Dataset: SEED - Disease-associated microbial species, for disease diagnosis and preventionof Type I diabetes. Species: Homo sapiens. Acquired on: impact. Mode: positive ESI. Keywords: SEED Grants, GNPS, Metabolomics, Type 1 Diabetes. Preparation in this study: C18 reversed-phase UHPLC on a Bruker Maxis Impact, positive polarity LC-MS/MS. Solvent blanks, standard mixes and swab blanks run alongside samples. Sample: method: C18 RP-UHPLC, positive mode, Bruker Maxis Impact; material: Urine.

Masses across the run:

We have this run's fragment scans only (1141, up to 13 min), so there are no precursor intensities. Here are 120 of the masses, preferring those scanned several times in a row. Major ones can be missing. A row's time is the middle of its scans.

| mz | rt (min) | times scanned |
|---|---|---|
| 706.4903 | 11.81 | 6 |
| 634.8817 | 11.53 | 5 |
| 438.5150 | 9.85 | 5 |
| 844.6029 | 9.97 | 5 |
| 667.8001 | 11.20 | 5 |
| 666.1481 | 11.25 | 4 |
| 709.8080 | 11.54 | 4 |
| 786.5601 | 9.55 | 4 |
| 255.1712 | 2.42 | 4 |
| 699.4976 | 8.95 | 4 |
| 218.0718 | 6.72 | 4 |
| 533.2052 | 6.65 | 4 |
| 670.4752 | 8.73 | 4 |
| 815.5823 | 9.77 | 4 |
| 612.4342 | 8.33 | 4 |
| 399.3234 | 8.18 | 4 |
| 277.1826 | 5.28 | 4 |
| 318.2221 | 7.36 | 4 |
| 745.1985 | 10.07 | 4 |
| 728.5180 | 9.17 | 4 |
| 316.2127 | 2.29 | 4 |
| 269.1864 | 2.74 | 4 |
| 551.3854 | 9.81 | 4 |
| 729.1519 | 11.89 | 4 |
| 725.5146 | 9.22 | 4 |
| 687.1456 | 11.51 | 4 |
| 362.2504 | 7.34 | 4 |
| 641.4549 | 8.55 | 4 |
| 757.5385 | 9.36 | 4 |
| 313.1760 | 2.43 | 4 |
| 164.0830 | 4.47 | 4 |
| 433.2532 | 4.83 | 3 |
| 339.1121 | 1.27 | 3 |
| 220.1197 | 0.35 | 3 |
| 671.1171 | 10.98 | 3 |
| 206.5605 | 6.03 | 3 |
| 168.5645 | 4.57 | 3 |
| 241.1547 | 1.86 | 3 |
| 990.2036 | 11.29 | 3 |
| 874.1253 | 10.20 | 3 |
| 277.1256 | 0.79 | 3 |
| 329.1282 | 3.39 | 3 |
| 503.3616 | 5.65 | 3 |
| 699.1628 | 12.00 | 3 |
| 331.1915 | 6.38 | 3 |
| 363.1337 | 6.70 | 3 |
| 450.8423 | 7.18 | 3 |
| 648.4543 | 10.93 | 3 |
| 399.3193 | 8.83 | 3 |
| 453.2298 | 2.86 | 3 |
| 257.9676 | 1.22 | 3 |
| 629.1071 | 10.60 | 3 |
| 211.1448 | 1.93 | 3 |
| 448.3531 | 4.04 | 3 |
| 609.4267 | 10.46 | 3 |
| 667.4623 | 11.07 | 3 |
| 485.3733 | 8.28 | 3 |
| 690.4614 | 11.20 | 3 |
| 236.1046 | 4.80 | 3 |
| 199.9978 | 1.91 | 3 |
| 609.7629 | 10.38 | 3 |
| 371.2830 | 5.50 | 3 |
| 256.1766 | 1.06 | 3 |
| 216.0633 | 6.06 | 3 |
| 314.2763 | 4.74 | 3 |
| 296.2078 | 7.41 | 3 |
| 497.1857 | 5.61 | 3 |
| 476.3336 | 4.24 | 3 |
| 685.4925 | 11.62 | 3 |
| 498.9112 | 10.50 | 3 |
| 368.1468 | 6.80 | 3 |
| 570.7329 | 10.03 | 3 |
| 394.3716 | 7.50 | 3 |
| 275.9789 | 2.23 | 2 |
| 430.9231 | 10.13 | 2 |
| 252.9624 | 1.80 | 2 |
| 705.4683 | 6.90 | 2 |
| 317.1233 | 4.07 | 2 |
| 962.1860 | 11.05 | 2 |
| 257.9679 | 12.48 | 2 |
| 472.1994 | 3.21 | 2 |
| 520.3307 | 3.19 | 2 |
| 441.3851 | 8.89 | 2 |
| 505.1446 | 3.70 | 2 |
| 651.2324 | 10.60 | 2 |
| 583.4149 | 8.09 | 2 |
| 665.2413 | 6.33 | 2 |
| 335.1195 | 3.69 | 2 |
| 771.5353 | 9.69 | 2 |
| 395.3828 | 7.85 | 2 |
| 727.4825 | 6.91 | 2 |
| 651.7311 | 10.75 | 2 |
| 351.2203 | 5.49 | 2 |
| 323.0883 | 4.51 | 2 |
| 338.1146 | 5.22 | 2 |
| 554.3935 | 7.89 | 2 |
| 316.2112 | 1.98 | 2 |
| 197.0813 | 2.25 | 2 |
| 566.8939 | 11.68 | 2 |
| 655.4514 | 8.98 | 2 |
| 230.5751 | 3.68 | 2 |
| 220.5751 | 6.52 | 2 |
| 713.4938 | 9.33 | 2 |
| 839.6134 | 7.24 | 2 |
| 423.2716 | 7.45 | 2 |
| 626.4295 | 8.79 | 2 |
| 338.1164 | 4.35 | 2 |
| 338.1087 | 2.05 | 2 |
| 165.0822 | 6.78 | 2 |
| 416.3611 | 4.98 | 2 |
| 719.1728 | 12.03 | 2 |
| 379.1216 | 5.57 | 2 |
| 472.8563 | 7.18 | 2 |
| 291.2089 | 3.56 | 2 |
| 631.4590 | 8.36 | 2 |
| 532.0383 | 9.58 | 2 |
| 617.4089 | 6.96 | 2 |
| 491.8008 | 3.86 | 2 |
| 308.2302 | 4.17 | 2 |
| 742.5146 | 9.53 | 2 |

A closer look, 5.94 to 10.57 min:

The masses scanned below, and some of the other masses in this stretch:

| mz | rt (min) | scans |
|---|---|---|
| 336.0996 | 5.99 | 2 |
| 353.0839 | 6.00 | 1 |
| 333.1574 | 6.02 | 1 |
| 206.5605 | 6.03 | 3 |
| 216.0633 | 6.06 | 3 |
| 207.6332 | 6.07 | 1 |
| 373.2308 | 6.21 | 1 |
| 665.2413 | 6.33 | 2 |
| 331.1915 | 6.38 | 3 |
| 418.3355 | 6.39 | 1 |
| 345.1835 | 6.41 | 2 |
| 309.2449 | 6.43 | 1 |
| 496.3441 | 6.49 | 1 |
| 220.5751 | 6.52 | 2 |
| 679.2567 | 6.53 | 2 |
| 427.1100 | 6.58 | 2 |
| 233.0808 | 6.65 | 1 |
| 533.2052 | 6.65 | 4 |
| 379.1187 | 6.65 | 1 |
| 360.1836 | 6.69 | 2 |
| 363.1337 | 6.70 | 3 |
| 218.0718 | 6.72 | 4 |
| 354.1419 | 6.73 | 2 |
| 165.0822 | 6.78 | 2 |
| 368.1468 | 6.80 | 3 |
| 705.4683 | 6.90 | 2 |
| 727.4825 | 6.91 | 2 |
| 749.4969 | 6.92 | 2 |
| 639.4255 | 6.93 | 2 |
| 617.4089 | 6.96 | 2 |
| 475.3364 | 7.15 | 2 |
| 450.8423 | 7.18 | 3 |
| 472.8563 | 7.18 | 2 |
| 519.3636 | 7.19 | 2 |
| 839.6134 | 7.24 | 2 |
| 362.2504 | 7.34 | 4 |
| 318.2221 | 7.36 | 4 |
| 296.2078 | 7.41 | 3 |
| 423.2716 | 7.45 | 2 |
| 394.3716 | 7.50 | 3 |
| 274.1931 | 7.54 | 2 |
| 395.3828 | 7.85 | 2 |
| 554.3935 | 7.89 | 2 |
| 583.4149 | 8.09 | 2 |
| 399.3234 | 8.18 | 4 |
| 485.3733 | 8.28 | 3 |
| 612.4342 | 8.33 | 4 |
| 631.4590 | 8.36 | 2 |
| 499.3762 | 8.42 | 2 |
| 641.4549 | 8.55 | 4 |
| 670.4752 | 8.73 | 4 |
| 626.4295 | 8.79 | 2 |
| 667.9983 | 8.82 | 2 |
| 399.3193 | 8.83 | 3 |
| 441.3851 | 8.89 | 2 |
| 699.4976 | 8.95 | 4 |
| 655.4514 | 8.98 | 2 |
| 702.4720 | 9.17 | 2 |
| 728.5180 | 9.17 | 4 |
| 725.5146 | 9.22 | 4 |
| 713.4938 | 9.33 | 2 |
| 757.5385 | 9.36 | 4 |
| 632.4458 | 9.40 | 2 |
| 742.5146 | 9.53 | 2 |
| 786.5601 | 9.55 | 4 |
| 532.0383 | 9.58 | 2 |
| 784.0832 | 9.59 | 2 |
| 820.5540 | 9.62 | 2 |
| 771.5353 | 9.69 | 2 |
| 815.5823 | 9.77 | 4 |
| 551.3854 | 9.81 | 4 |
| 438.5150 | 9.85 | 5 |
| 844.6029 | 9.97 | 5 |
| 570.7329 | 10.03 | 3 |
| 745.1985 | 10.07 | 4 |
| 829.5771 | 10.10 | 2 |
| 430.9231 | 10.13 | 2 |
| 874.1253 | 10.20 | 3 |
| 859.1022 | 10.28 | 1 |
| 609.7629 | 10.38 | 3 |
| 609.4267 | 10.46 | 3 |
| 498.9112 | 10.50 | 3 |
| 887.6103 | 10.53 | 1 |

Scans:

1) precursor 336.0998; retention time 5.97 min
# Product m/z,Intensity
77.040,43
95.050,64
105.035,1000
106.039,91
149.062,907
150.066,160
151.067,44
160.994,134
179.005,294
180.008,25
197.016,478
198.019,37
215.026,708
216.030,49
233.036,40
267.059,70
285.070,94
Candidate ion formulas, none certain: C15H18N3O4S+ 0.09. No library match.

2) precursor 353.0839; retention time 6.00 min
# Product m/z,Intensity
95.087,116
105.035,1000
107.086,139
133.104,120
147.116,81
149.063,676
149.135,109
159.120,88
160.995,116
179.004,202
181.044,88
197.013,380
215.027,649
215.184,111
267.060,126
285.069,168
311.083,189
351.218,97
Low-mass fragments fit 107.086 C8H11+, 95.087 C7H11+. Candidate ion formulas, none certain: C15H18ClN4O2S+ 0.17; C12H21N2O6S2+ 0.09. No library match.

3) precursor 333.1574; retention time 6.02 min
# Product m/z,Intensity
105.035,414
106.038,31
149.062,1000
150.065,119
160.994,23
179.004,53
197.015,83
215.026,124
Candidate ion formulas, none certain: C14H26N2O5P+ 0.17. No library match.

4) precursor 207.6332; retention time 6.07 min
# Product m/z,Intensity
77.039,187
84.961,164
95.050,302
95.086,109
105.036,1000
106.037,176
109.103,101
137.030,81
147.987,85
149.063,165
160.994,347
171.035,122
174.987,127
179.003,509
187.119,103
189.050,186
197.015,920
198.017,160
No confident formula. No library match.

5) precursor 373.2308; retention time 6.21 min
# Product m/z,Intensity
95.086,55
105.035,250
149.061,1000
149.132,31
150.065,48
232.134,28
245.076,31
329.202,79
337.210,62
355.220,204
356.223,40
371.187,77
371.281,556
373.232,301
Tentative composition C21H34NaO4+. This ion alone may not settle the call. (p = 0.74).
Peak assignments: 373.232 C21H34NaO4+ (precursor); 149.061 C9H9O2+; 105.035 C7H5O+; 95.086 C7H11+

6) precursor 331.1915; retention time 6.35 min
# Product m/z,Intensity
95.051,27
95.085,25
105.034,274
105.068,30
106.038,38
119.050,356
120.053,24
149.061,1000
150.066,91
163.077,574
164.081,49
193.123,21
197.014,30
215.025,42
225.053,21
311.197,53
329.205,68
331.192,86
[M+Na]+ of C18H28O4; best candidate, uncertain: 2-(2-heptoxyethoxy)ethyl benzoate, CCCCCCCOCCOCCOC(=O)c1ccccc1. (p = 0.56).
Possible structures for C18H28O4 [M+Na]+ (probability): 2-(2-heptoxyethoxy)ethyl benzoate, CCCCCCCOCCOCCOC(=O)c1ccccc1: 0.56; not listed: 0.44
Peak assignments: 331.192 C18H28NaO4+ (precursor); 163.077 C10H11O2+ loss of C8H17NaO2; 149.061 C9H9O2+ loss of C9H19NaO2; 119.050 C8H7O+; 105.034 C7H5O+

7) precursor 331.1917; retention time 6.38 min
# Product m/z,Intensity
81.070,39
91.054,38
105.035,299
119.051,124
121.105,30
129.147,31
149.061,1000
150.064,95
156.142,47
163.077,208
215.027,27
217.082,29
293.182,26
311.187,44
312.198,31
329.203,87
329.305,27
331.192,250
[M+Na]+ of C18H28O4; best candidate, uncertain: 2-(2-heptoxyethoxy)ethyl benzoate, CCCCCCCOCCOCCOC(=O)c1ccccc1. (p = 0.56).
Possible structures for C18H28O4 [M+Na]+ (probability): 2-(2-heptoxyethoxy)ethyl benzoate, CCCCCCCOCCOCCOC(=O)c1ccccc1: 0.56; not listed: 0.44
Peak assignments: 331.192 C18H28NaO4+ (precursor); 149.061 C9H9O2+ loss of C9H19NaO2; 119.051 C8H7O+; 105.035 C7H5O+

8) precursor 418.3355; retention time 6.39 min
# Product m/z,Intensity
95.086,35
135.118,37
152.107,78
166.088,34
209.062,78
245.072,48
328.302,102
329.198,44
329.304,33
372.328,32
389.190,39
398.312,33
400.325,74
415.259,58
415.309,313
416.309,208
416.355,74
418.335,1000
Neutral losses: H2O to 400.325, CH2O2 to 372.328. Low-mass fragments fit 135.118 C10H15+. No confident formula. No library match.

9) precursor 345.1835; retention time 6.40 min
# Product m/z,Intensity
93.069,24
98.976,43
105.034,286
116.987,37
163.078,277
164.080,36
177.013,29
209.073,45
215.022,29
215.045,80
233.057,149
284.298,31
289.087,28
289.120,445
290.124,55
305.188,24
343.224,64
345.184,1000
Tentative composition C15H31NaO5P+. (p = 0.73). Class: Organic phosphonic acids and derivatives. A better scan would help confirm this.
Possible structures for C15H31O5P [M+Na]+ (probability): butyl 3-dibutoxyphosphorylpropanoate, CCCCOC(=O)CCP(=O)(OCCCC)OCCCC: 0.29; butyl 2-dibutoxyphosphorylpropanoate, CCCCOC(=O)C(C)P(=O)(OCCCC)OCCCC: 0.04; not listed: 0.67
Peak assignments: 345.184 C15H31NaO5P+ (precursor); 289.120 C11H23NaO5P+ loss of C4H8; 233.057 C7H15NaO5P+ loss of C8H16; 215.045 C7H13NaO4P+ loss of C8H18O; 105.034 C7H5O+

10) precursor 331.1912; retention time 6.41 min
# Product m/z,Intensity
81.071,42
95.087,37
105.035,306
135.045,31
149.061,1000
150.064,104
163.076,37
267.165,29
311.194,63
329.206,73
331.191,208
[M+Na]+ of C18H28O4; best candidate, uncertain: 2-(2-heptoxyethoxy)ethyl benzoate, CCCCCCCOCCOCCOC(=O)c1ccccc1. (p = 0.57).
Possible structures for C18H28O4 [M+Na]+ (probability): 2-(2-heptoxyethoxy)ethyl benzoate, CCCCCCCOCCOCCOC(=O)c1ccccc1: 0.57; not listed: 0.43
Peak assignments: 331.191 C18H28NaO4+ (precursor); 149.061 C9H9O2+ loss of C9H19NaO2; 105.035 C7H5O+; 81.071 C6H9+

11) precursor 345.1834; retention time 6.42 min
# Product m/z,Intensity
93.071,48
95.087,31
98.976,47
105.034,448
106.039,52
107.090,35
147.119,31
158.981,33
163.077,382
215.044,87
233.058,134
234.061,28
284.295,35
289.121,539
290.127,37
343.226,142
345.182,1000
Likely formula C15H31O5P ([M+Na]+, ion C15H31NaO5P+). (p = 0.71). Class: Organic phosphonic acids and derivatives. A better scan would help confirm this.
Possible structures for C15H31O5P [M+Na]+ (probability): butyl 3-dibutoxyphosphorylpropanoate, CCCCOC(=O)CCP(=O)(OCCCC)OCCCC: 0.33; butyl 2-dibutoxyphosphorylpropanoate, CCCCOC(=O)C(C)P(=O)(OCCCC)OCCCC: 0.05; not listed: 0.62
Peak assignments: 345.182 C15H31NaO5P+ (precursor); 289.121 C11H23NaO5P+ loss of C4H8; 233.058 C7H15NaO5P+ loss of C8H16; 215.044 C7H13NaO4P+ loss of C8H18O; 163.077 C10H11O2+; 158.981 C3H5NaO4P+ loss of C12H26O; 105.034 C7H5O+; 95.087 C7H11+; 93.071 C7H9+

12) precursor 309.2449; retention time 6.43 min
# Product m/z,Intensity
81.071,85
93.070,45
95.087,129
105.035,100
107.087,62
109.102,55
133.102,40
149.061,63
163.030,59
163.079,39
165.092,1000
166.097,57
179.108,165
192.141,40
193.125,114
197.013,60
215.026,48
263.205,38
Composition C19H33O3+; not identified further. A better scan would help confirm this. (p = 0.93).
Peak assignments: 179.108 C11H15O2+ loss of C8H18O; 165.092 C10H13O2+ loss of C9H20O; 149.061 C9H9O2+; 109.102 C8H13+; 107.087 C8H11+; 105.035 C7H5O+; 95.087 C7H11+; 93.070 C7H9+; 81.071 C6H9+

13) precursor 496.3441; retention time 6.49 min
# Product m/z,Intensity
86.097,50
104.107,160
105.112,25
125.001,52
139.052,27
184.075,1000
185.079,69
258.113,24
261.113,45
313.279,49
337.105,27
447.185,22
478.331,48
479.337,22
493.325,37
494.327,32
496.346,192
Lipid LPC 16:0 (C24H51NO7P, [M]+), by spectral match.
Peak assignments: 496.346 C24H51NO7P+ (precursor); 478.331 C24H49NO6P+ loss of H2O; 125.001 C2H6O4P+; 104.107 C5H14NO+; 86.097 C5H12N+

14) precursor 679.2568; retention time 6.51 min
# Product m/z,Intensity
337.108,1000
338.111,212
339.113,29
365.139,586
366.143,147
Candidate ion formulas, none certain: C33H43O15+ 0.32; C31H44NaO15+ 0.09. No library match.

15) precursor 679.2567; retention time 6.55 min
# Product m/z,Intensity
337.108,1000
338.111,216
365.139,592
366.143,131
Candidate ion formulas, none certain: C31H44NaO15+ 0.11. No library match.

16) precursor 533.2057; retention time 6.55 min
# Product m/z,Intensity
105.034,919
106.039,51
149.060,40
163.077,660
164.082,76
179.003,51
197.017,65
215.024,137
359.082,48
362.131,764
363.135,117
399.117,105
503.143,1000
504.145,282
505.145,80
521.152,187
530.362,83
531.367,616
Tentative composition C26H26FN8O4+. This spectrum alone may not be enough to confirm it. (p = 0.63).
Possible structures for C26H25FN8O4 [M+H]+ (probability): C#CCN(Cc1cc2c(=O)[nH]c(C)nc2cc1C)c1ccc(C(=O)NC(CCc2nn[nH]n2)C(=O)O)c(F)c1: 0.43; not listed: 0.57

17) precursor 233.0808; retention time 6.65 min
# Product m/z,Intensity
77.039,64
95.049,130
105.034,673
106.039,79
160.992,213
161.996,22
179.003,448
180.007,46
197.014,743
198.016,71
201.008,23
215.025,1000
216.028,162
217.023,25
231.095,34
Tentative composition C11H14NaO4+. This ion alone may not settle the call. Some main peaks are unassigned, so the spectrum may be mixed.

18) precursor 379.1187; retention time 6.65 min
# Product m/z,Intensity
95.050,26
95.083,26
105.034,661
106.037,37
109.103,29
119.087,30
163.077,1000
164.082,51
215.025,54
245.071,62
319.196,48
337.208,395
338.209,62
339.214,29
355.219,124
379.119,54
Likely formula C20H20O6 ([M+Na]+, ion C20H20NaO6+). (p = 0.75). Class: Benzene and substituted derivatives. A better scan would help confirm this.
Peak assignments: 379.119 C20H20NaO6+ (precursor); 163.077 C10H11O2+; 105.034 C7H5O+

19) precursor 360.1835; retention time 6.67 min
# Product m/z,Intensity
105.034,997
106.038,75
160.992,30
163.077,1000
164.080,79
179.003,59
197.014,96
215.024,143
[M+NH4]+ of C20H22O5; best candidate, uncertain: Di(propylene glycol) dibenzoate, CC(COCC(C)OC(=O)c1ccccc1)OC(=O)c1ccccc1. (p = 0.62). Class: Benzene and substituted derivatives.
Possible structures for C20H22O5 [M+NH4]+ (probability): Di(propylene glycol) dibenzoate, CC(COCC(C)OC(=O)c1ccccc1)OC(=O)c1ccccc1: 0.62; 2-(2-benzoyloxypropoxy)propyl benzoate, CC(COC(=O)c1ccccc1)OCC(C)OC(=O)c1ccccc1: 0.14; 2-(1-benzoyloxypropan-2-yloxy)propyl benzoate, CC(COC(=O)c1ccccc1)OC(C)COC(=O)c1ccccc1: 0.06; 3-(3-benzoyloxypropoxy)propyl benzoate, O=C(OCCCOCCCOC(=O)c1ccccc1)c1ccccc1: 0.04; not listed: 0.14
Peak assignments: 163.077 C10H11O2+ loss of C10H15NO3; 105.034 C7H5O+

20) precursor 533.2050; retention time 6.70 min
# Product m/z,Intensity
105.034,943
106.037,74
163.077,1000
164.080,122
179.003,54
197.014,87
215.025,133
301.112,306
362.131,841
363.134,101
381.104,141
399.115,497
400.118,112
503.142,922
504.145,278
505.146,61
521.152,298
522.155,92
Tentative composition C26H26FN8O4+. This spectrum alone may not be enough to confirm it. (p = 0.63).
Possible structures for C26H25FN8O4 [M+H]+ (probability): C#CCN(Cc1cc2c(=O)[nH]c(C)nc2cc1C)c1ccc(C(=O)NC(CCc2nn[nH]n2)C(=O)O)c(F)c1: 0.43; not listed: 0.57

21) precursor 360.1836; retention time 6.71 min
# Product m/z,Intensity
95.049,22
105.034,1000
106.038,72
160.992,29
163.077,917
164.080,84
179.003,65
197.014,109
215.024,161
[M+NH4]+ of C20H22O5; best candidate, uncertain: Di(propylene glycol) dibenzoate, CC(COCC(C)OC(=O)c1ccccc1)OC(=O)c1ccccc1. (p = 0.61).
Possible structures for C20H22O5 [M+NH4]+ (probability): Di(propylene glycol) dibenzoate, CC(COCC(C)OC(=O)c1ccccc1)OC(=O)c1ccccc1: 0.61; 2-(2-benzoyloxypropoxy)propyl benzoate, CC(COC(=O)c1ccccc1)OCC(C)OC(=O)c1ccccc1: 0.14; 2-(1-benzoyloxypropan-2-yloxy)propyl benzoate, CC(COC(=O)c1ccccc1)OC(C)COC(=O)c1ccccc1: 0.06; 3-(3-benzoyloxypropoxy)propyl benzoate, O=C(OCCCOCCCOC(=O)c1ccccc1)c1ccccc1: 0.04; not listed: 0.15
Peak assignments: 163.077 C10H11O2+ loss of C10H15NO3; 105.034 C7H5O+

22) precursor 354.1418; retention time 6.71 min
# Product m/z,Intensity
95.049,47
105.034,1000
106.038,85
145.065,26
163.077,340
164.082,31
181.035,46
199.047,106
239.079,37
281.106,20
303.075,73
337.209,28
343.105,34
No confident formula. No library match.

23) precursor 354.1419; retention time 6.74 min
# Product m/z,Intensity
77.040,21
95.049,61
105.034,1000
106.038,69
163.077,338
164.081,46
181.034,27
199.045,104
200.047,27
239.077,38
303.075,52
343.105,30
No confident formula. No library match.

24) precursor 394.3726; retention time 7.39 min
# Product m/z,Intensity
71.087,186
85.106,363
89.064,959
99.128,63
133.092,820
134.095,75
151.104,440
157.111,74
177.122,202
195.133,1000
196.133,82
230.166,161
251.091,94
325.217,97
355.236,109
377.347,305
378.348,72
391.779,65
Neutral losses: NH3 to 377.347. Low-mass fragments fit 71.087 C5H11+. No confident formula. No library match.

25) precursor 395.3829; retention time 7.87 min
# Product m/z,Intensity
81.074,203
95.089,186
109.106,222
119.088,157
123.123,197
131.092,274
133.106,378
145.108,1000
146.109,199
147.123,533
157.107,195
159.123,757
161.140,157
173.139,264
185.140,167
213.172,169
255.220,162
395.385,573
Low-mass fragments fit 161.140 C6H17N4O+. No confident formula. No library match.

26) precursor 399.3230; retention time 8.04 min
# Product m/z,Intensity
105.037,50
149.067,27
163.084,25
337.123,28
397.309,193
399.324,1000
Candidate ion formulas, none certain: C22H43N2O4+ 0.17. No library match.

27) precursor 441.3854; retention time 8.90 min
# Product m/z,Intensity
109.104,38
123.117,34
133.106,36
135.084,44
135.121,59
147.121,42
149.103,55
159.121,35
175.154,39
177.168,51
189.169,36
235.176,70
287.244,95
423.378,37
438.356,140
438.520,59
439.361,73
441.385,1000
Neutral losses: H2O to 423.378. No confident formula. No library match.

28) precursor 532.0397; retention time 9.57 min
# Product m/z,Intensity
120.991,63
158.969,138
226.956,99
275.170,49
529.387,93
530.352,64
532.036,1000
Reads as inorganic or metal-containing ion. A better scan would help confirm this. (p = 0.55)

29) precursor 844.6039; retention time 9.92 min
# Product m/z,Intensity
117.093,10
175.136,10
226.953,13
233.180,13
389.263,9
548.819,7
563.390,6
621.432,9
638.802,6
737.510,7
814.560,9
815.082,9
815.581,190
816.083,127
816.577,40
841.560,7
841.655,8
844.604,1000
Neutral losses: C2H4 to 816.577. Low-mass fragments fit 117.093 C6H13O2+. No confident formula. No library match.

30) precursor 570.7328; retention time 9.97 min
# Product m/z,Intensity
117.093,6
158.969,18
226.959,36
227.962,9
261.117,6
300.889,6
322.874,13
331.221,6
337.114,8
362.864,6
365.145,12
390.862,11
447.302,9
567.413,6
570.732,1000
Reads as inorganic or metal-containing ion. (p = 0.80)

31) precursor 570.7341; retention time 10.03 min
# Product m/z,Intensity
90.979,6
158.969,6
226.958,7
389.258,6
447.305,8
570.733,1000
Reads as inorganic or metal-containing ion. A better scan would help confirm this. (p = 0.78)

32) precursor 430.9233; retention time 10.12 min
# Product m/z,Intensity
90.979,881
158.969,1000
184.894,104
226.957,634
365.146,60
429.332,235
Reads as inorganic or metal-containing ion. (p = 0.80)

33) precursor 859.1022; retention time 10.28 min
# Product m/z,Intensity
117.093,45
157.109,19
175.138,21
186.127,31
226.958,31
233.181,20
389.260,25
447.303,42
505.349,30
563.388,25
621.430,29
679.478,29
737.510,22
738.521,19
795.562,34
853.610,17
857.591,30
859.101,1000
Low-mass fragments fit 117.093 C6H13O2+. No confident formula. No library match.

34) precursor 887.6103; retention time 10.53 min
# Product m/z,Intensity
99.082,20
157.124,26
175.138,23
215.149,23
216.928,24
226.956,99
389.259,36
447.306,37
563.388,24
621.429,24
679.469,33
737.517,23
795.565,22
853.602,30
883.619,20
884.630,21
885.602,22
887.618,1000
Low-mass fragments fit 157.124 C9H17O2+. No confident formula. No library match.

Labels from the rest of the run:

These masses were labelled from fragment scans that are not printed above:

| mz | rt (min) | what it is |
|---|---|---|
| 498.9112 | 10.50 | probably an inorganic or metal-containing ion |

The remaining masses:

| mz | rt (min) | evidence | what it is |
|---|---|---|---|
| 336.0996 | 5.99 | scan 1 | unknown |
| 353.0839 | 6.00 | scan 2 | unknown |
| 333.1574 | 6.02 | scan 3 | unknown |
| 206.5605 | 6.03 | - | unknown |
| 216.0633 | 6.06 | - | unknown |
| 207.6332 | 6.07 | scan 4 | unknown |
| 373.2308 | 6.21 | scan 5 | tentatively C21H34NaO4+ |
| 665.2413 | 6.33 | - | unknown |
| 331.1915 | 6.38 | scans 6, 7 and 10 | tentatively 2-(2-heptoxyethoxy)ethyl benzoate, C18H28O4 [M+Na]+, usually a lab contaminant |
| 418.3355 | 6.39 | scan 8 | unknown |
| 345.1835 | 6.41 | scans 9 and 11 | probably C15H31O5P [M+Na]+ |
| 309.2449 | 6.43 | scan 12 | probably C19H33O3+ |
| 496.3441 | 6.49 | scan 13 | putatively LPC 16:0, C24H51NO7P [M]+ |
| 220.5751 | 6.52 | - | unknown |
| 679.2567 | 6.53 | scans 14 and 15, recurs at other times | unknown (perhaps background, or a peak's tail) |
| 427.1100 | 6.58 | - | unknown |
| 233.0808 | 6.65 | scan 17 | tentatively C11H14NaO4+ (the spectrum may be mixed) |
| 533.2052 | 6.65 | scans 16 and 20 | tentatively C26H26FN8O4+ |
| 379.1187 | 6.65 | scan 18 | probably C20H20O6 [M+Na]+ |
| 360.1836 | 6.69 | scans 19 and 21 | tentatively Di(propylene glycol) dibenzoate, C20H22O5 [M+NH4]+, usually a lab contaminant |
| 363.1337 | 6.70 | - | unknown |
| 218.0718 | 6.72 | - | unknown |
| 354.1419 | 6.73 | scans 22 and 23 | unknown |
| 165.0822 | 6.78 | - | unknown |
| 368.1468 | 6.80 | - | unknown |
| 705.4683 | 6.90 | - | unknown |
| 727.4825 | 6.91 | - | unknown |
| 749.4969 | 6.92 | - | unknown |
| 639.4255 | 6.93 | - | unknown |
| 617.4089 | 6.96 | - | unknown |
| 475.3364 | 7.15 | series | probably an ethoxylated polymer, in a series with steps of C2H4O |
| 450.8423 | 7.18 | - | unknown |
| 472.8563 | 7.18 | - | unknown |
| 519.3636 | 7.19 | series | probably an ethoxylated polymer, in a series with steps of C2H4O |
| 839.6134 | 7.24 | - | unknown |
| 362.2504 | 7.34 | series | probably an ethoxylated polymer, in a series with steps of C2H4O |
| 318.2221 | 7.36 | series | probably an ethoxylated polymer, in a series with steps of C2H4O |
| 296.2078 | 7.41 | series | probably an ethoxylated polymer, in a series with steps of C2H4O |
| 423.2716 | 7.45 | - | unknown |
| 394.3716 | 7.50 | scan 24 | unknown |
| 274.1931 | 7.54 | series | probably an ethoxylated polymer, in a series with steps of C2H4O |
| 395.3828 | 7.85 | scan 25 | unknown |
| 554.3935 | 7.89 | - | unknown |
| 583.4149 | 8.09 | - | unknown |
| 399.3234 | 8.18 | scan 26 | unknown |
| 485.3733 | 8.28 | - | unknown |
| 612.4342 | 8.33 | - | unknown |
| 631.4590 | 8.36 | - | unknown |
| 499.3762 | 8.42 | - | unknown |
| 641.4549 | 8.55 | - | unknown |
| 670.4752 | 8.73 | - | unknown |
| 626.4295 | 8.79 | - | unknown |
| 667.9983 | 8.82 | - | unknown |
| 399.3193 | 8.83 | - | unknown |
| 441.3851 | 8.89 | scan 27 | unknown |
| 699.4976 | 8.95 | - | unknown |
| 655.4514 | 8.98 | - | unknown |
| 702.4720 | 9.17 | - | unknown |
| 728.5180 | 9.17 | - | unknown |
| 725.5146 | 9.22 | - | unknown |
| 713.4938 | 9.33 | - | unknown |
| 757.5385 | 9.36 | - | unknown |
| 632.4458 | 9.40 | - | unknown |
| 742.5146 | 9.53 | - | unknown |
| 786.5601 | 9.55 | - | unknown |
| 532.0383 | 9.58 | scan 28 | probably an inorganic or metal-containing ion |
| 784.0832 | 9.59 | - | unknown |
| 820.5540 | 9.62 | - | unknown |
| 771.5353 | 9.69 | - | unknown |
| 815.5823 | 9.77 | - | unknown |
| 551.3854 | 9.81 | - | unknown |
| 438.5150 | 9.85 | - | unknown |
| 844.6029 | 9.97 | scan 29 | unknown |
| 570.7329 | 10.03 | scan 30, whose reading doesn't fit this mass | unknown |
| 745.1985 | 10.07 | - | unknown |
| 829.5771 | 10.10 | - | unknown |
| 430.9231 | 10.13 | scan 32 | probably an inorganic or metal-containing ion |
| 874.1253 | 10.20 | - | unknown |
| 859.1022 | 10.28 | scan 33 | unknown |
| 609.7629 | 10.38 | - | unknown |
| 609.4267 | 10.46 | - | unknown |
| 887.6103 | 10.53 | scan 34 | unknown |